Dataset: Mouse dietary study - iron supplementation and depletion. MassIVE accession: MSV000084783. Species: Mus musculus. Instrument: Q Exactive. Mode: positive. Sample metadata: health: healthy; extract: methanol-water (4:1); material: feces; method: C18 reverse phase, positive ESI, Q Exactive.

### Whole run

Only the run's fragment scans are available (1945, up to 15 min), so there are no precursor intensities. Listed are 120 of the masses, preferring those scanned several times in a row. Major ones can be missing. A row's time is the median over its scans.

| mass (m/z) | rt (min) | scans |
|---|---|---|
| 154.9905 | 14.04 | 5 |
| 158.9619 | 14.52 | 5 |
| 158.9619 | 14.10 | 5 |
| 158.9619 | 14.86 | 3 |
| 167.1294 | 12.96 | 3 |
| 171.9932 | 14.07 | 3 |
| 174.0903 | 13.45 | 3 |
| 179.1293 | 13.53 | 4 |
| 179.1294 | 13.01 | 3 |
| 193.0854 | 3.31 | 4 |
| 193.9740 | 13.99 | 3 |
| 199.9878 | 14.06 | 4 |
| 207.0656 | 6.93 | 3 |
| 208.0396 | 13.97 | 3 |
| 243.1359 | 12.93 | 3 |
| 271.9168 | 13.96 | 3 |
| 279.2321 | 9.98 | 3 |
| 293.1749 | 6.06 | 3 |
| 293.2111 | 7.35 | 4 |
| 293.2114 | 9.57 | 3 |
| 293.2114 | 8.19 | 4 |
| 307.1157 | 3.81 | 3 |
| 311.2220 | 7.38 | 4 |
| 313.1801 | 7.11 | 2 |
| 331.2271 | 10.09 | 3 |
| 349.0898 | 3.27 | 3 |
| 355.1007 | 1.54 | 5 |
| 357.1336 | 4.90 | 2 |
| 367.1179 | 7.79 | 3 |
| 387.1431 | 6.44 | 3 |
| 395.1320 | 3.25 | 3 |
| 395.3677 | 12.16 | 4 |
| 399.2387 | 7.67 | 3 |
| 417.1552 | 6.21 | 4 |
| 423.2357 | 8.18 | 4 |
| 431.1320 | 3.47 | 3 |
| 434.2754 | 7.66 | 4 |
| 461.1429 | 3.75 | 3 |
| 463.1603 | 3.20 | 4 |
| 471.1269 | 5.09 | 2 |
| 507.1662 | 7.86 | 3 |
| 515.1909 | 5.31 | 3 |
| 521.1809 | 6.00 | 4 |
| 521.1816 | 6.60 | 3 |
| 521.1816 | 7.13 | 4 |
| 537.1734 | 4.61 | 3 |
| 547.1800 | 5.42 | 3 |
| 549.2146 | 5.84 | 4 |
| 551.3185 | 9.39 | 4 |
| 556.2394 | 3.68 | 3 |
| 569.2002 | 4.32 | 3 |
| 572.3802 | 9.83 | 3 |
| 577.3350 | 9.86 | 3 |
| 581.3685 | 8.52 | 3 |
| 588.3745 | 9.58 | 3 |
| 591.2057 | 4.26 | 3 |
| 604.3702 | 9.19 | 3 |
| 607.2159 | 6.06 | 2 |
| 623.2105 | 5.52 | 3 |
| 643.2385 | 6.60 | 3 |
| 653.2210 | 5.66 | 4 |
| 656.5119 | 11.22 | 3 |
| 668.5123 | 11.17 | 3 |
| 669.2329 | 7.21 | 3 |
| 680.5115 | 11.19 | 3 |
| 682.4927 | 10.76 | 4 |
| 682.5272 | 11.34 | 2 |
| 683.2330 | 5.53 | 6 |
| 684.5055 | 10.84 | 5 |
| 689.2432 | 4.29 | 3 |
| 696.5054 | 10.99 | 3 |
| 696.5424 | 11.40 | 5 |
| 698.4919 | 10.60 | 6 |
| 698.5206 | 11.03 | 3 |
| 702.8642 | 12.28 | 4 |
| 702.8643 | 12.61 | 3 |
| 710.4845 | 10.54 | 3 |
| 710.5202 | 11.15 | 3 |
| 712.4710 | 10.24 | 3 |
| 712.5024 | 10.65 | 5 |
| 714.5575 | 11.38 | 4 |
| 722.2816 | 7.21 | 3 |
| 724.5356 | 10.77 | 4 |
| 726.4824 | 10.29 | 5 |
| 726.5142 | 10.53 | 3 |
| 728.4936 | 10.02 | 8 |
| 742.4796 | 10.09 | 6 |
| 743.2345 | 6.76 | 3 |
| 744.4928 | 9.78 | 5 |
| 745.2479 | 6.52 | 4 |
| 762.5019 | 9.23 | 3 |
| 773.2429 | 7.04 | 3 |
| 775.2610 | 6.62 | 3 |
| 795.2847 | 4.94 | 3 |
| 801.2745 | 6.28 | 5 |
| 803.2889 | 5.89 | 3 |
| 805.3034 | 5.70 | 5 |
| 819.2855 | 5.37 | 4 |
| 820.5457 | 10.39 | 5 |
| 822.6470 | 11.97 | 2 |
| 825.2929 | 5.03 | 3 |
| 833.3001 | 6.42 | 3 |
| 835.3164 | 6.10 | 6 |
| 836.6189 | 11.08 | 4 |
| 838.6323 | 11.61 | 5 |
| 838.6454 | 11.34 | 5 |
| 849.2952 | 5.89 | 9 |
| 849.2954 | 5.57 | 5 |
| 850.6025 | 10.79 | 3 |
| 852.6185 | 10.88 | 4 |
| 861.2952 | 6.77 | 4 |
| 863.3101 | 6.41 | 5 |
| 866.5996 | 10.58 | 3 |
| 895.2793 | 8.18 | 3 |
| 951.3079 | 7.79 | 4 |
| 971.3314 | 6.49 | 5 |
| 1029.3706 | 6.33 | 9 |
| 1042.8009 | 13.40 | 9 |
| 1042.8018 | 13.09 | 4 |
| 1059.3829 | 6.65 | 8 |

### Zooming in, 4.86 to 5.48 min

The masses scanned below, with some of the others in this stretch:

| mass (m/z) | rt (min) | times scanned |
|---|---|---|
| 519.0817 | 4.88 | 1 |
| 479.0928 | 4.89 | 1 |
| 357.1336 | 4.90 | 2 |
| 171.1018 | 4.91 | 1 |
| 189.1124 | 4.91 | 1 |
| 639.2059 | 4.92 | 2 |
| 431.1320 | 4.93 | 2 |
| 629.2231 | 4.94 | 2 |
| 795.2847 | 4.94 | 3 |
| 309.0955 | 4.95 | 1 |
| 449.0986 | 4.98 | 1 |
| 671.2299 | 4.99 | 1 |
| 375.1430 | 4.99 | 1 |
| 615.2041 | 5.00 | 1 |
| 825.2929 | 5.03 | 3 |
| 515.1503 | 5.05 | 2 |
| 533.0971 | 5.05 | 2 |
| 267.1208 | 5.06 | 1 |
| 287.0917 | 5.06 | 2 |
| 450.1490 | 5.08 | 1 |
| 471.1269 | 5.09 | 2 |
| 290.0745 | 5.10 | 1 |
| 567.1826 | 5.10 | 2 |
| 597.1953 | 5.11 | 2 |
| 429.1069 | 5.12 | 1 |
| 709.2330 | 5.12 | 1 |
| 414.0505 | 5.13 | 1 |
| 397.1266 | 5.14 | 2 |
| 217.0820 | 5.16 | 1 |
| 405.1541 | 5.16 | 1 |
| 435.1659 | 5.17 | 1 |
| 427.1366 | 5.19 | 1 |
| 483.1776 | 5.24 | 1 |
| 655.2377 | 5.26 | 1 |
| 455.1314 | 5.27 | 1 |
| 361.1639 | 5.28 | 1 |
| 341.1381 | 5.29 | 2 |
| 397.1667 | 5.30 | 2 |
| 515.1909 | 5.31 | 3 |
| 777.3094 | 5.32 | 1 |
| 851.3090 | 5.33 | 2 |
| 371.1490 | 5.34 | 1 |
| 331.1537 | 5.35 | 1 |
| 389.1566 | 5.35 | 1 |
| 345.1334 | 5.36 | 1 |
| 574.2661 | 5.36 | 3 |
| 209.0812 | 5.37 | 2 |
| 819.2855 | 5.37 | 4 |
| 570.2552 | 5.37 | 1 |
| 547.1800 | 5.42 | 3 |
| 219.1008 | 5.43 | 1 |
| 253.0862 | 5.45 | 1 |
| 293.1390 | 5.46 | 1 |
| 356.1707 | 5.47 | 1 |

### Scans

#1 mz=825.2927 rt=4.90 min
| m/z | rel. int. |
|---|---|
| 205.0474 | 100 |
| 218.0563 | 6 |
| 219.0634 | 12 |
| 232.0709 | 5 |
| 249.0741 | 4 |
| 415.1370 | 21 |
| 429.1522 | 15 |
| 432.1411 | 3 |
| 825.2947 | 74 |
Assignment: Tentative composition C40H50NaO17+. Estimated probability 0.51.

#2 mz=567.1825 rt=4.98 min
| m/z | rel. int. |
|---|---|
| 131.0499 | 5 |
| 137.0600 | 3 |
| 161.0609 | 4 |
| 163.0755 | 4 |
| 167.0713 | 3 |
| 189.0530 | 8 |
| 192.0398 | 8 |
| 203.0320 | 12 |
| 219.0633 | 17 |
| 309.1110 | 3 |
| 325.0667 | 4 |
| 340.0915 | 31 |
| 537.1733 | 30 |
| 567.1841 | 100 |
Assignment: Precursor loses CH2O to 537.1733. Small ions: 167.0713 C9H11O3+. No confident formula. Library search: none.

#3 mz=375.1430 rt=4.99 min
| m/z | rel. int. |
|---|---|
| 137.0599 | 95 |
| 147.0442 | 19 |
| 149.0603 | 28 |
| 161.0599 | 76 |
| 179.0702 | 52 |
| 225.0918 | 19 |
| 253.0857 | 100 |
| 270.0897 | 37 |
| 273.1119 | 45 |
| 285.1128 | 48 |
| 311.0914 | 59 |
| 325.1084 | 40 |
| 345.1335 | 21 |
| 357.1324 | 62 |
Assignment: Precursor loses H2O to 357.1324, CH2O to 345.1335. Fragment formulas: 325.1084 C19H17O5+, 311.0914 C18H15O5+, 285.1128 C17H17O4+, 179.0702 C10H11O3+, 161.0599 C10H9O2+, 137.0599 C8H9O2+. The ion is C20H23O7+. Estimated probability 0.99.

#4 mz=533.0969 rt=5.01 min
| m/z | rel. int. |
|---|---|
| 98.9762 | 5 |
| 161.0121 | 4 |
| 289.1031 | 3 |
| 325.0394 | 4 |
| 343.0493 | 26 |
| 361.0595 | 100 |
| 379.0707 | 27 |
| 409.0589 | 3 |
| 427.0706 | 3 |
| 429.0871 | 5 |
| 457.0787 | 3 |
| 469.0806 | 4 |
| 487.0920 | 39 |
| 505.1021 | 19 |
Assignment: Precursor loses CO to 505.1021, CH2O2 to 487.0920. No confident formula. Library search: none.

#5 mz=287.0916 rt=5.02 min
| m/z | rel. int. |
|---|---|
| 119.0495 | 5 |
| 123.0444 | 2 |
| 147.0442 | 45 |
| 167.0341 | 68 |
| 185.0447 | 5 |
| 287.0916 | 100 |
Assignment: The ion is C16H15O5+. Estimated probability 1.00.

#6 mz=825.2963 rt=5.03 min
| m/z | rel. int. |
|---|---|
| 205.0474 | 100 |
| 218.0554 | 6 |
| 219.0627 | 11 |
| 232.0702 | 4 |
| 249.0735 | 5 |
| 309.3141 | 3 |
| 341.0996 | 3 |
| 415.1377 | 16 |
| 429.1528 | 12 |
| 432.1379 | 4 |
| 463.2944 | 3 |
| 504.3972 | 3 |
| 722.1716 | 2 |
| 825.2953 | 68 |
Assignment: Tentative composition C40H50NaO17+. Estimated probability 0.51.

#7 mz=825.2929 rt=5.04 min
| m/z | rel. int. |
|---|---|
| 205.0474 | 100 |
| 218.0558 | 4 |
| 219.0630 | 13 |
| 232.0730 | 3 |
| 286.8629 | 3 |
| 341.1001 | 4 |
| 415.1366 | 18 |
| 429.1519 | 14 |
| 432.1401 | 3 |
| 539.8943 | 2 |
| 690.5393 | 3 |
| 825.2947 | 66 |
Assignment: Fragments: 415.1366 C20H24NaO8+, 219.0630 C10H12NaO4+, 205.0474 C9H10NaO4+. Tentative composition C40H50NaO17+. Estimated probability 0.51.

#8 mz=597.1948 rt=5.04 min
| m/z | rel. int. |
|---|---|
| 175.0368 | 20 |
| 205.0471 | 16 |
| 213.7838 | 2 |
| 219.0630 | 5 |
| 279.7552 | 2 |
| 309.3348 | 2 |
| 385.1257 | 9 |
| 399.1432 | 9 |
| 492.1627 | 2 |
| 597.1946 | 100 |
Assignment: No confident formula. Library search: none.

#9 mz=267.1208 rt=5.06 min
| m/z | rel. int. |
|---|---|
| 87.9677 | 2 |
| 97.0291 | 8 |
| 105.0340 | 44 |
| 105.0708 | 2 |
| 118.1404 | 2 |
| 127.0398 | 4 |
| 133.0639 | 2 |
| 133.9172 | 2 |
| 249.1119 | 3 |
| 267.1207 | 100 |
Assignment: Tentative composition C12H20NaO5+. A better scan would help confirm this. Estimated probability 0.83.

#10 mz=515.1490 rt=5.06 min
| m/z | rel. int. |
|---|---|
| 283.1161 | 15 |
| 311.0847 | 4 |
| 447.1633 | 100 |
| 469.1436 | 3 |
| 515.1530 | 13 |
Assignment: Tentative formulas, best first: C19H28N2NaO13+ 0.19. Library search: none.

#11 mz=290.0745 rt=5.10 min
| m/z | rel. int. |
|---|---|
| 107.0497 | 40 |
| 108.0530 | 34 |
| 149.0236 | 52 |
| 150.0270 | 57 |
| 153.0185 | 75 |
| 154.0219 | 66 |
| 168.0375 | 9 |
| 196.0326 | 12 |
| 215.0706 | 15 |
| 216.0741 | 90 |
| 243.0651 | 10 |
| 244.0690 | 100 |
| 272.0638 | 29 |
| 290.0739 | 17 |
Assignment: Precursor loses H2O to 272.0638, CH2O2 to 244.0690, C2H2O3 to 216.0741. Small ions: 107.0497 C7H7O+. No confident formula. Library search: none.

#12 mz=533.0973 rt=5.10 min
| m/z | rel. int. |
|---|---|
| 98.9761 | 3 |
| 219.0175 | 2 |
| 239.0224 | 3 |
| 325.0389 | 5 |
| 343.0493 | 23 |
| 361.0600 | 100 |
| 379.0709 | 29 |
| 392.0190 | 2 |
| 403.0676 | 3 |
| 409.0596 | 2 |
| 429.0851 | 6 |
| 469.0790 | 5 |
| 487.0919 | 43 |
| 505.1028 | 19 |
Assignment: Precursor loses CO to 505.1028, CH2O2 to 487.0919. No confident formula. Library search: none.

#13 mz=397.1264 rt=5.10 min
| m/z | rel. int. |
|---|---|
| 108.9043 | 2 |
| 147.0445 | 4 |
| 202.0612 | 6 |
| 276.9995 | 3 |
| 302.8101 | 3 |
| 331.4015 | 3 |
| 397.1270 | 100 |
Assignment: Tentative composition C20H22NaO7+.

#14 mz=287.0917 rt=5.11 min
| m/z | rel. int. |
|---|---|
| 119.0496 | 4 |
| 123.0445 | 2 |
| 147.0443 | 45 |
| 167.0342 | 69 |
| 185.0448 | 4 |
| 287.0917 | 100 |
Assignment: Assigned product ions: 167.0342 C8H7O4+, 147.0443 C9H7O2+, 119.0496 C8H7O+. The ion is C16H15O5+. Estimated probability 1.00.

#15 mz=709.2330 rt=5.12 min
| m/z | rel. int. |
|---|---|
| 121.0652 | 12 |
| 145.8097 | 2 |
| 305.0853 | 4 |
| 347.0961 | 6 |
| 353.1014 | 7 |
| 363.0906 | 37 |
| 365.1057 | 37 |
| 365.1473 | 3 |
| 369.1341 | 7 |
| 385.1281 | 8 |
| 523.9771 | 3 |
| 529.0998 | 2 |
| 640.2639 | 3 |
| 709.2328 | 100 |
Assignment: Assigned product ions: 365.1057 C12H22NaO11+, 363.0906 C12H20NaO11+, 121.0652 C8H9O+. [M+Na]+ of C31H42O17. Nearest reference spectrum Excelside b, CC=C1C(OC2OC(COC3OC(CO)C(O)C(O)C3O)C(O)C(O)C2O)OC=C(C(=O)OC)C1CC(=O)OCCc1ccc(O)cc1; the fit is partial, so an isomer is as likely.

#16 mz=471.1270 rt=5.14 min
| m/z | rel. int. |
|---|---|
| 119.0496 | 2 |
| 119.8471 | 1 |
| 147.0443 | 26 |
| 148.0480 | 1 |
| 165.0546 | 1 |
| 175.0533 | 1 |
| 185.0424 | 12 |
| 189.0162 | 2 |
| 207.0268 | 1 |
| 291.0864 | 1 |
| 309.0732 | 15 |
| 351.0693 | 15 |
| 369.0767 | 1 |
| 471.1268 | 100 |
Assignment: Ion C22H24NaO10+, likely [M+Na]+ of C22H24O10; structure open. Estimated probability 0.99.

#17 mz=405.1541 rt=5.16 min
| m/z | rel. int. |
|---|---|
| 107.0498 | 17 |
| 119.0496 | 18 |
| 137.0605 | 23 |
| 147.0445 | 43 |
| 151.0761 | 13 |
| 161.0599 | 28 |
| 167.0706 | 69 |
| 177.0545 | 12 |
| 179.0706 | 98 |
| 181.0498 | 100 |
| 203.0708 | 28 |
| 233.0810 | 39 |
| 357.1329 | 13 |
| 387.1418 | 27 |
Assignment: Ion C21H25O8+, likely [M+H]+ of C21H24O8; structure open. Estimated probability 0.75.
Structure candidates for C21H24O8 [M+H]+, most likely first:
- 10% COc1cc(C=CCO)ccc1OC(CO)C(=O)c1cc(OC)c(O)c(OC)c1 (in silico)
- 7% Nitidanin, COc1cc(C2Oc3cc(C=CCO)cc(OC)c3OC2CO)cc(OC)c1O
- 5% COc1cc(O)cc(C2OCC3(O)C(c4cc(OC)c(O)c(OC)c4)OCC23)c1
- 78% none of these

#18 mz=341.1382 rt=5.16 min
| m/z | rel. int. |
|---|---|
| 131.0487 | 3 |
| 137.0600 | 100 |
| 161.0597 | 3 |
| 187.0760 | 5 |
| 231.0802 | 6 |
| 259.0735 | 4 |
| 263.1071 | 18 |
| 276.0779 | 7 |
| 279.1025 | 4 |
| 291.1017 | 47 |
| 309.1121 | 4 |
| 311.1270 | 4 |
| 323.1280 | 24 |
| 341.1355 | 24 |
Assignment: Assigned ions: 291.1017 C19H15O3+, 137.0600 C8H9O2+. The ion is C20H21O5+. Estimated probability 1.00.
Structure candidates for C20H22O6 [M+H-H2O]+, most likely first:
- 36% pinoresinol, COc1cc(C2OCC3C(c4ccc(O)c(OC)c4)OCC23)ccc1O
- 3% Dehydrodiconiferyl alcohol, COc1cc(C2Oc3c(OC)cc(C=CCO)cc3C2CO)ccc1O
- 61% none of these

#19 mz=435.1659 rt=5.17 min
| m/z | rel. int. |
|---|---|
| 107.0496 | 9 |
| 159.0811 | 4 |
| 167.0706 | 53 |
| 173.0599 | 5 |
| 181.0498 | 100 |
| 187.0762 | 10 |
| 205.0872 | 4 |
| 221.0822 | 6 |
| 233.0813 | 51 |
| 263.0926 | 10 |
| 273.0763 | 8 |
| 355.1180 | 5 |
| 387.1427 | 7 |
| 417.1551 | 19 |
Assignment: Ion C22H27O9+, likely [M+H]+ of C22H26O9; structure open. Estimated probability 0.98. Likely class: Furanoid lignans.
Structure candidates for C22H26O9 [M+H]+, most likely first:
- 45% Ciwujiatone, COc1cc(C(=O)C2COC(c3cc(OC)c(O)c(OC)c3)C2CO)cc(OC)c1O
- 3% COc1cc(C2OCC3C2COC3(O)c2cc(OC)c(O)c(OC)c2)cc(OC)c1O (in silico)
- 52% none of these

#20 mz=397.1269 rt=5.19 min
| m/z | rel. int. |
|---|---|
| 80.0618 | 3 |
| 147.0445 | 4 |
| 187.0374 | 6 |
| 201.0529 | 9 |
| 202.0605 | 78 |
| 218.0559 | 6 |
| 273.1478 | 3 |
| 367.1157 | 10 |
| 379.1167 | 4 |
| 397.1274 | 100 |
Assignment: Ion C20H22NaO7+, likely [M+Na]+ of C20H22O7; structure open. Estimated probability 0.94.
Structure candidates for C20H22O7 [M+Na]+, most likely first:
- 20% COc1cc(C(=O)C(CO)Oc2ccc(C=CCO)cc2OC)ccc1O (in silico)
- 80% none of these

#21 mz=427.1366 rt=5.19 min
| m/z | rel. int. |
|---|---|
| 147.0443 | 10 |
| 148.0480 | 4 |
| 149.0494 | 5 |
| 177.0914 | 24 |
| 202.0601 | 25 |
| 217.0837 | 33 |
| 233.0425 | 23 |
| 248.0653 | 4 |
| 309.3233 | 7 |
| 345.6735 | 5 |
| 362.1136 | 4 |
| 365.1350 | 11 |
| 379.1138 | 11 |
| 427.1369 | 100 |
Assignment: Elutes with scan 17, and the two masses fit one molecule, C21H24O8, as [M+H]+ there and [M+Na]+ here. The ion is then C21H24NaO8+.

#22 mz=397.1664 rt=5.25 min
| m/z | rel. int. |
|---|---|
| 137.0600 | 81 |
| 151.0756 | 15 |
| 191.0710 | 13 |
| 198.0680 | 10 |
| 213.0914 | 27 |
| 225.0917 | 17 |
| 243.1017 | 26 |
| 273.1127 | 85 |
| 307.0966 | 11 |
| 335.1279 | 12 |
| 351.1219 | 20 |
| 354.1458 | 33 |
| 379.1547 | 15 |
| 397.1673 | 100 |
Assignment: The ion is C23H25O6+. Estimated probability 0.98.

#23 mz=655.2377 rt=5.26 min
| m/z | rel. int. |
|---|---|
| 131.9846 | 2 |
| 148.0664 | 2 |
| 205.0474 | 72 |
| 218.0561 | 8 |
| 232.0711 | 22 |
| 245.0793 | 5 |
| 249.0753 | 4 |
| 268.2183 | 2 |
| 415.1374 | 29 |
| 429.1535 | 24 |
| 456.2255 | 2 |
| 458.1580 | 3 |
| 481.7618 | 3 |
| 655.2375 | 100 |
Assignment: Fragment formulas: 429.1535 C21H26NaO8+, 415.1374 C20H24NaO8+, 245.0793 C12H14NaO4+, 205.0474 C9H10NaO4+. Ion C32H40NaO13+, likely [M+Na]+ of C32H40O13; structure open. Estimated probability 0.97.
Structure candidates for C32H40O13 [M+Na]+, most likely first:
- 8% COc1cc(C(O)C(CO)Oc2c(OC)cc(C(O)C(CO)Oc3c(OC)cc(C=CCO)cc3OC)cc2OC)ccc1O (in silico)
- 3% COc1cc(C(O)C(CO)Oc2c(OC)cc(C=CCO)cc2OC)ccc1OC(CO)C(O)c1cc(OC)c(O)c(OC)c1 (in silico)
- 89% none of these

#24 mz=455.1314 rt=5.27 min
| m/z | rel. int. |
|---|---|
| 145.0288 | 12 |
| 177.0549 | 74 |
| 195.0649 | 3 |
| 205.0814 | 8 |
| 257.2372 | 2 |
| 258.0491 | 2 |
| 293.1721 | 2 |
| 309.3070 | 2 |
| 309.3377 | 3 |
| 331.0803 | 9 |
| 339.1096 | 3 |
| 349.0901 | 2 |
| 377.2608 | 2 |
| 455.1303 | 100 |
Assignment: Fragment formulas: 177.0549 C10H9O3+, 145.0288 C9H5O2+. Ion C22H24NaO9+, likely [M+Na]+ of C22H24O9; structure open. Estimated probability 0.83.

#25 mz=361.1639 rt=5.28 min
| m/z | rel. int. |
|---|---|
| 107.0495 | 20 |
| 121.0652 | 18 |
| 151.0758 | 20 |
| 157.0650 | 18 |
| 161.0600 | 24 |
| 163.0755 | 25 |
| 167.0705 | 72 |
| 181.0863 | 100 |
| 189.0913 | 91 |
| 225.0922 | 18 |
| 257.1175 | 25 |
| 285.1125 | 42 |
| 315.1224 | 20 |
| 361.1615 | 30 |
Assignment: Assigned ions: 285.1125 C17H17O4+, 257.1175 C16H17O3+, 189.0913 C12H13O2+, 181.0863 C10H13O3+, 167.0705 C9H11O3+, 163.0755 C10H11O2+. The ion is C20H25O6+. Estimated probability 1.00.

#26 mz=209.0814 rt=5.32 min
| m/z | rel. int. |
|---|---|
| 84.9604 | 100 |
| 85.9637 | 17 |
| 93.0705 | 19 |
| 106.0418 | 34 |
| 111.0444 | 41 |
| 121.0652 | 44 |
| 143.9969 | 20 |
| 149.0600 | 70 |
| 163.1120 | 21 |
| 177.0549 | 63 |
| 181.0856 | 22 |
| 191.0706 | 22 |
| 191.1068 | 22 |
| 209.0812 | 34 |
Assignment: Precursor loses H2O to 191.0706, CH4O to 177.0549, C2H4O2 to 149.0600. The ion is C11H13O4+. Estimated probability 1.00.

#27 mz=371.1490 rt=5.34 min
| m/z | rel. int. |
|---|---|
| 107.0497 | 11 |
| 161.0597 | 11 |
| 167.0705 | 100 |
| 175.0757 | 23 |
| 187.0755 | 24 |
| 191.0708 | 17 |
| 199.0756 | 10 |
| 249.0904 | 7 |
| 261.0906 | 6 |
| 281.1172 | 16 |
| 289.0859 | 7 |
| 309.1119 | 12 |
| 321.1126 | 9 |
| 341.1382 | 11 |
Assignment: Precursor loses CH2O to 341.1382. Tentative composition C21H23O6+. Estimated probability 0.88.
Structure candidates for C21H24O7 [M+H-H2O]+, most likely first:
- 20% Simulanol, COc1cc(C2Oc3c(OC)cc(C=CCO)cc3C2CO)cc(OC)c1O
- 80% none of these

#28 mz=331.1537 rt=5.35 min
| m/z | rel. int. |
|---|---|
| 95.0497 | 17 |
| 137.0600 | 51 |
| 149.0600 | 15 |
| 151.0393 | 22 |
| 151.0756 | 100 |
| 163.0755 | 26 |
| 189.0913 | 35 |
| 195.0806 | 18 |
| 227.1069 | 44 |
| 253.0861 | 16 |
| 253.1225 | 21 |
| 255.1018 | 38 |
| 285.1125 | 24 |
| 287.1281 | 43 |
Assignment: Ion C19H23O5+, likely [M+H]+ of C19H22O5; structure open. Estimated probability 0.94.

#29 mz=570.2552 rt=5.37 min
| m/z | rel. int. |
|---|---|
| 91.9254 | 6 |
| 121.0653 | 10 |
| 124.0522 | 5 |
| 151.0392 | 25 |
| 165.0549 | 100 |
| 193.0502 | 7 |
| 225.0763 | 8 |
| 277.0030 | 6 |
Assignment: Ion C27H40NO12+, likely [M+NH4]+ of C27H36O12; structure open. Estimated probability 0.72.
Structure candidates for C27H36O12 [M+NH4]+, most likely first:
- 9% CC=C1C(OC2CC(CO)C(O)C(O)C2O)OC=C(C(=O)OC)C1CC(=O)OCC(OC)c1ccc(O)cc1 (in silico)
- 4% CC=C1C(OC2CC(CO)C(O)C(O)C2O)OC=C(C(=O)OC)C1CC(=O)OCCc1ccc(OC)c(O)c1 (in silico)
- 87% none of these

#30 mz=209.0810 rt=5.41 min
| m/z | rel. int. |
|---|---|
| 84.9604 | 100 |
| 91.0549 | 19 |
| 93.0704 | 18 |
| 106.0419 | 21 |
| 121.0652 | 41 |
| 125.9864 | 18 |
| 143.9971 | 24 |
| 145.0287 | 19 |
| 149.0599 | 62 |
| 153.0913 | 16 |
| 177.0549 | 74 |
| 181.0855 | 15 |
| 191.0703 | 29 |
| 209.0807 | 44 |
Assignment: Precursor loses H2O to 191.0703, CO to 181.0855, CH4O to 177.0549, C2H4O2 to 149.0599. Assigned product ions: 177.0549 C10H9O3+, 149.0599 C9H9O2+, 121.0652 C8H9O+. The ion is C11H13O4+. Estimated probability 1.00.

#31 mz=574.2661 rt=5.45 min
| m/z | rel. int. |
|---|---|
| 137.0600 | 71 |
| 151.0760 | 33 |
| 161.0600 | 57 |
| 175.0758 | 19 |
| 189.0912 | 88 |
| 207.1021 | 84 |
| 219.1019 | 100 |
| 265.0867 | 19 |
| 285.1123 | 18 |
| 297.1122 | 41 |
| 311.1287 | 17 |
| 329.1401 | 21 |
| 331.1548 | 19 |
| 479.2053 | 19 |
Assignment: Peaks explained: 219.1019 C13H15O3+, 207.1021 C12H15O3+, 189.0912 C12H13O2+, 137.0600 C8H9O2+. Ion C30H40NO10+, likely [M+NH4]+ of C30H36O10; structure open. Estimated probability 0.97.
Structure candidates for C30H36O10 [M+NH4]+, most likely first:
- 38% COc1cc(C(O)C(CO)Oc2ccc(C3Oc4c(OC)cc(CCCO)cc4C3CO)cc2OC)ccc1O
- 62% none of these

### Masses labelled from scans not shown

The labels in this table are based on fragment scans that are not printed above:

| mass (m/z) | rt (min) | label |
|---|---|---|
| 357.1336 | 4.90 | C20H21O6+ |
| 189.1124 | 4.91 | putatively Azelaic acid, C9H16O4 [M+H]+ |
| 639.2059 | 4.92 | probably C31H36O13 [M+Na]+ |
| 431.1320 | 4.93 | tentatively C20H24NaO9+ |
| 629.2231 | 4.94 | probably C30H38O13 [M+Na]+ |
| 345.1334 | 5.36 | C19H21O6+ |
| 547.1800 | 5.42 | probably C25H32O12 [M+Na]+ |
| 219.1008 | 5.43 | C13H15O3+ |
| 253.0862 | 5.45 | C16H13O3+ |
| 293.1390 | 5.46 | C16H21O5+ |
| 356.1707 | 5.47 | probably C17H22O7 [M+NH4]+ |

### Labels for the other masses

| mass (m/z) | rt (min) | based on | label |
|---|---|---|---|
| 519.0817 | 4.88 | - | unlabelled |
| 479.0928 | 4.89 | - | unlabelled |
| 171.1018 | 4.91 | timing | probably [M+H-H2O]+ of the molecule that gives 189.1124 (putatively Azelaic acid) |
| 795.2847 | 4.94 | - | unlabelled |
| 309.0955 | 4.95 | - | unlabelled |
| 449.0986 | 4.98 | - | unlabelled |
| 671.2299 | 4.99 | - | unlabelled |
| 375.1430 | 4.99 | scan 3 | C20H23O7+ |
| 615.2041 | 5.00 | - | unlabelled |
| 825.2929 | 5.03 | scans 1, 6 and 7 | tentatively C40H50NaO17+ |
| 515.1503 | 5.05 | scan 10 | unlabelled |
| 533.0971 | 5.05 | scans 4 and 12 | unlabelled |
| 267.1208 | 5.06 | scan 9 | tentatively C12H20NaO5+ |
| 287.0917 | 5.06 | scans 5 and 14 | C16H15O5+ |
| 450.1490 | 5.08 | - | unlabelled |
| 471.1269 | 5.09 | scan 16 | probably C22H24O10 [M+Na]+ |
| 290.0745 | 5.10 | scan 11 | unlabelled |
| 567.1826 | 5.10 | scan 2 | unlabelled |
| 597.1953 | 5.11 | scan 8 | unlabelled |
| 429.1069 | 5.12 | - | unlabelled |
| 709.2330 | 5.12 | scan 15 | tentatively Excelside b or an isomer, C31H42O17 [M+Na]+ |
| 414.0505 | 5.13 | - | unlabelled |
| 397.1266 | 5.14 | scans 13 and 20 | probably C20H22O7 [M+Na]+ |
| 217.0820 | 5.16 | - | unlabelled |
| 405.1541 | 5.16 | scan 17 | probably C21H24O8 [M+H]+ |
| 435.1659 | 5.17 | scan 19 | probably C22H26O9 [M+H]+ |
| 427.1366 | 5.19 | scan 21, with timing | probably [M+Na]+ of the molecule that gives 405.1541 (C21H24O8) |
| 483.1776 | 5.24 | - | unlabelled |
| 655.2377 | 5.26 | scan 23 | probably C32H40O13 [M+Na]+ |
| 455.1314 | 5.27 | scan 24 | probably C22H24O9 [M+Na]+ |
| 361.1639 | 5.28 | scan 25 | C20H25O6+ |
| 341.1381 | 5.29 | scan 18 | C20H21O5+ |
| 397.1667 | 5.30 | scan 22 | C23H25O6+ |
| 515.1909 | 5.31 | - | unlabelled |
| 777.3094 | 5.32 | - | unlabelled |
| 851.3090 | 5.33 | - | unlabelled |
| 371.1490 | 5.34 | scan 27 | tentatively C21H23O6+ |
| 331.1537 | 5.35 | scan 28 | probably C19H22O5 [M+H]+ |
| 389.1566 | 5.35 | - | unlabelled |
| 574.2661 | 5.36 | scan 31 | probably C30H36O10 [M+NH4]+ |
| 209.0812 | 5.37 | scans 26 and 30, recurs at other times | C11H13O4+ (perhaps background, or a peak's tail) |
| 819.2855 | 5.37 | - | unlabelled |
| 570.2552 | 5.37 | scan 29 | probably C27H36O12 [M+NH4]+ |

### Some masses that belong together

- At 4.91 min, 2 masses probably come from one molecule, putatively Azelaic acid (C9H16O4): 189.1124 [M+H]+ and 171.1018 [M+H-H2O]+.
- At 5.16 min, 2 masses probably come from one molecule, C21H24O8: 405.1541 [M+H]+ and 427.1366 [M+Na]+.